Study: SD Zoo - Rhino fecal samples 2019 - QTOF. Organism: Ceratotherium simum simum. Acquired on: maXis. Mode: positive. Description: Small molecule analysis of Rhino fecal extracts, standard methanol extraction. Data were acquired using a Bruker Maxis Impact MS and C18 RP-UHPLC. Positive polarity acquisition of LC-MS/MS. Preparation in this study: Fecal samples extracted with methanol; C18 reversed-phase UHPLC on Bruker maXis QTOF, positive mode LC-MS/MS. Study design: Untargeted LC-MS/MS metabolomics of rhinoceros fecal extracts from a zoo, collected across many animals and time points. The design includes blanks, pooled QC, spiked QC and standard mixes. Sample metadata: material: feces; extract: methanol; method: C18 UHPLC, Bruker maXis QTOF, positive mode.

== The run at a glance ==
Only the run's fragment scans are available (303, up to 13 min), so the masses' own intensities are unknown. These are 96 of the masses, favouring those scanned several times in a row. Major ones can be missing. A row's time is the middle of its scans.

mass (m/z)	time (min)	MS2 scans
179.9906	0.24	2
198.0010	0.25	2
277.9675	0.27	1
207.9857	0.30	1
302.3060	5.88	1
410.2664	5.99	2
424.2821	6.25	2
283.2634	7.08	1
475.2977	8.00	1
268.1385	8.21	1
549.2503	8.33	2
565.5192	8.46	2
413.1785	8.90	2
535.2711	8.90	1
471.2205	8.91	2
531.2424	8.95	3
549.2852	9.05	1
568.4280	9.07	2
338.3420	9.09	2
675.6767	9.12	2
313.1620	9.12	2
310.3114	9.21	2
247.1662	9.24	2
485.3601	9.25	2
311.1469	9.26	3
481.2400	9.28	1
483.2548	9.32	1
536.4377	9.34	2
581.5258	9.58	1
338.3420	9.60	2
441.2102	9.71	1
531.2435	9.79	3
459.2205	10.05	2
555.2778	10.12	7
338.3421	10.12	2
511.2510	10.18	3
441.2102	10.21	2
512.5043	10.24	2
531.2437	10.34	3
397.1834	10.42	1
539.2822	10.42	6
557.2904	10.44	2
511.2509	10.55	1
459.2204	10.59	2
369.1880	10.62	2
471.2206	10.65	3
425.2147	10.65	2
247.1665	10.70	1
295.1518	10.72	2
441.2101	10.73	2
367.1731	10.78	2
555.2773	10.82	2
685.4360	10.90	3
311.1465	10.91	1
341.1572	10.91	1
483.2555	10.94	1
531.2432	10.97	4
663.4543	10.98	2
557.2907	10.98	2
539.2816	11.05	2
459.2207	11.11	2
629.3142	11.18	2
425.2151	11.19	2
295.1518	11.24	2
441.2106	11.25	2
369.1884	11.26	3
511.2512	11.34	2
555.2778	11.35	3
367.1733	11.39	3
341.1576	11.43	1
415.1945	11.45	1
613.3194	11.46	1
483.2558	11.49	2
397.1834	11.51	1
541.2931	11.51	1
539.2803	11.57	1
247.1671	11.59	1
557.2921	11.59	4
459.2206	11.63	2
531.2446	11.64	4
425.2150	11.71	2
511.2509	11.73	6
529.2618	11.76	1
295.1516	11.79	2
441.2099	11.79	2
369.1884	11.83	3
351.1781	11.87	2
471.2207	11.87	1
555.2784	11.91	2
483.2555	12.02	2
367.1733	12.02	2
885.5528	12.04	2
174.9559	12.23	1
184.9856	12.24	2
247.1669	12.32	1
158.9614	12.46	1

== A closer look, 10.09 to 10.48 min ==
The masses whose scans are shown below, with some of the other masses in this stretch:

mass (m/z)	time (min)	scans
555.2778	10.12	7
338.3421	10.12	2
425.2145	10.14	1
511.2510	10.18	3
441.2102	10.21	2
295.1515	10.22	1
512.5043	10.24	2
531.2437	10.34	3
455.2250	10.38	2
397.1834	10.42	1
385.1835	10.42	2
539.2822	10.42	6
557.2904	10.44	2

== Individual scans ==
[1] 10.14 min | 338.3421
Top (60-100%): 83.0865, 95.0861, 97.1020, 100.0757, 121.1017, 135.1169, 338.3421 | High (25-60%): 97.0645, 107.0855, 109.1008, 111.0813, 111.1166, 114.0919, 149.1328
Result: Assigned ions: 135.1169 C10H15+, 121.1017 C9H13+, 83.0865 C6H11+. Ion C22H44NO+, likely [M+H]+ of C22H43NO; structure open. (p = 0.95) Likely class: Fatty Acyls.

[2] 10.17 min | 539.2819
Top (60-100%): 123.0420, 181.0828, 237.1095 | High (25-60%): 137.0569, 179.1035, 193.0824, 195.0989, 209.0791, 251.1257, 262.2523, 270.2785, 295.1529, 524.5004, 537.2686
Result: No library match. Formula: undetermined.

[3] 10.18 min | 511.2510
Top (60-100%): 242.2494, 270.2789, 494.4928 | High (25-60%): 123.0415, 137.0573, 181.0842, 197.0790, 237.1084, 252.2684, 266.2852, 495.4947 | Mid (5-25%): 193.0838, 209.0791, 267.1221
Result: Tentative composition C22H35N6O8+. This spectrum alone may not be enough to confirm it. (p = 0.66).
Ranked candidates for C22H34N6O8 [M+H]+: CC(NC(=O)C1CCCN1C(=O)CNC(=O)C1CC(O)CN1C(=O)C1CCCN1C(=O)CN)C(=O)O (0.45); not listed (0.55)

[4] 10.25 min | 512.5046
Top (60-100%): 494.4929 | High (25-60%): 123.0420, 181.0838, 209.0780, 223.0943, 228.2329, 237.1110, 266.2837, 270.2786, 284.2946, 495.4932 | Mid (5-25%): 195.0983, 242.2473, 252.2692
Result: Assigned ions: 494.4929 C32H64NO2+, 284.2946 C18H38NO+, 270.2786 C17H36NO+, 266.2837 C18H36N+. Ion C32H66NO3+, likely [M+H]+ of C32H65NO3; structure open.

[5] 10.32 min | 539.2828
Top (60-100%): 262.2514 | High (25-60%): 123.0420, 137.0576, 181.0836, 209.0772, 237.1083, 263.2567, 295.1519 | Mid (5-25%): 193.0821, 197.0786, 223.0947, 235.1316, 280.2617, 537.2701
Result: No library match. Formula: undetermined.

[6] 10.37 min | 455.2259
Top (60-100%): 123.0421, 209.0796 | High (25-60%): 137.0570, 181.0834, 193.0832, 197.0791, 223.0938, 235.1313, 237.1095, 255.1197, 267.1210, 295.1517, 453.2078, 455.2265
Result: Ion C21H36NaO9+, likely [M+Na]+ of C21H36O9; structure open. A better scan would help confirm this. (p = 0.70)

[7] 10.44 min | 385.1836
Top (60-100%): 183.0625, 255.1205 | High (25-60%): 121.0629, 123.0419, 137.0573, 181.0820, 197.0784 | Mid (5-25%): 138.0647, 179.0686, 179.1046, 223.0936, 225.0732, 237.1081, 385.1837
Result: Assigned product ions: 225.0732 C9H14NaO5+, 179.1046 C9H16NaO2+. Tentative composition C17H30NaO8+. (p = 0.60)

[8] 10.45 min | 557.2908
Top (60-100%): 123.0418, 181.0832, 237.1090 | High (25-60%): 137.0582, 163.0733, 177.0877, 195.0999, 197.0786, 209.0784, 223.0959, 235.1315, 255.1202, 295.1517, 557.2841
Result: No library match. Tentative formulas, best first: C26H46NaO11+ 0.09.

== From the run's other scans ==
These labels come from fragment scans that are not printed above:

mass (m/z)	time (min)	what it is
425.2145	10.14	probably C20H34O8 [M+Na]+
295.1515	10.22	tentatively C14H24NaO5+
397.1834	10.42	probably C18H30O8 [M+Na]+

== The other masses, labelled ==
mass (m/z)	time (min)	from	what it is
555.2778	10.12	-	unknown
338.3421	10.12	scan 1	probably C22H43NO [M+H]+
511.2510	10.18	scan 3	tentatively C22H35N6O8+
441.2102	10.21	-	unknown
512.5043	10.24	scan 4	probably C32H65NO3 [M+H]+
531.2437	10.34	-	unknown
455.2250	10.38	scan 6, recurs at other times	probably C21H36O9 [M+Na]+ (perhaps background, or a peak's tail)
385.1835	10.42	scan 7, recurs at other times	tentatively C17H30NaO8+ (perhaps background, or a peak's tail)
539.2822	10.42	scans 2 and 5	unknown
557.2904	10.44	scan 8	unknown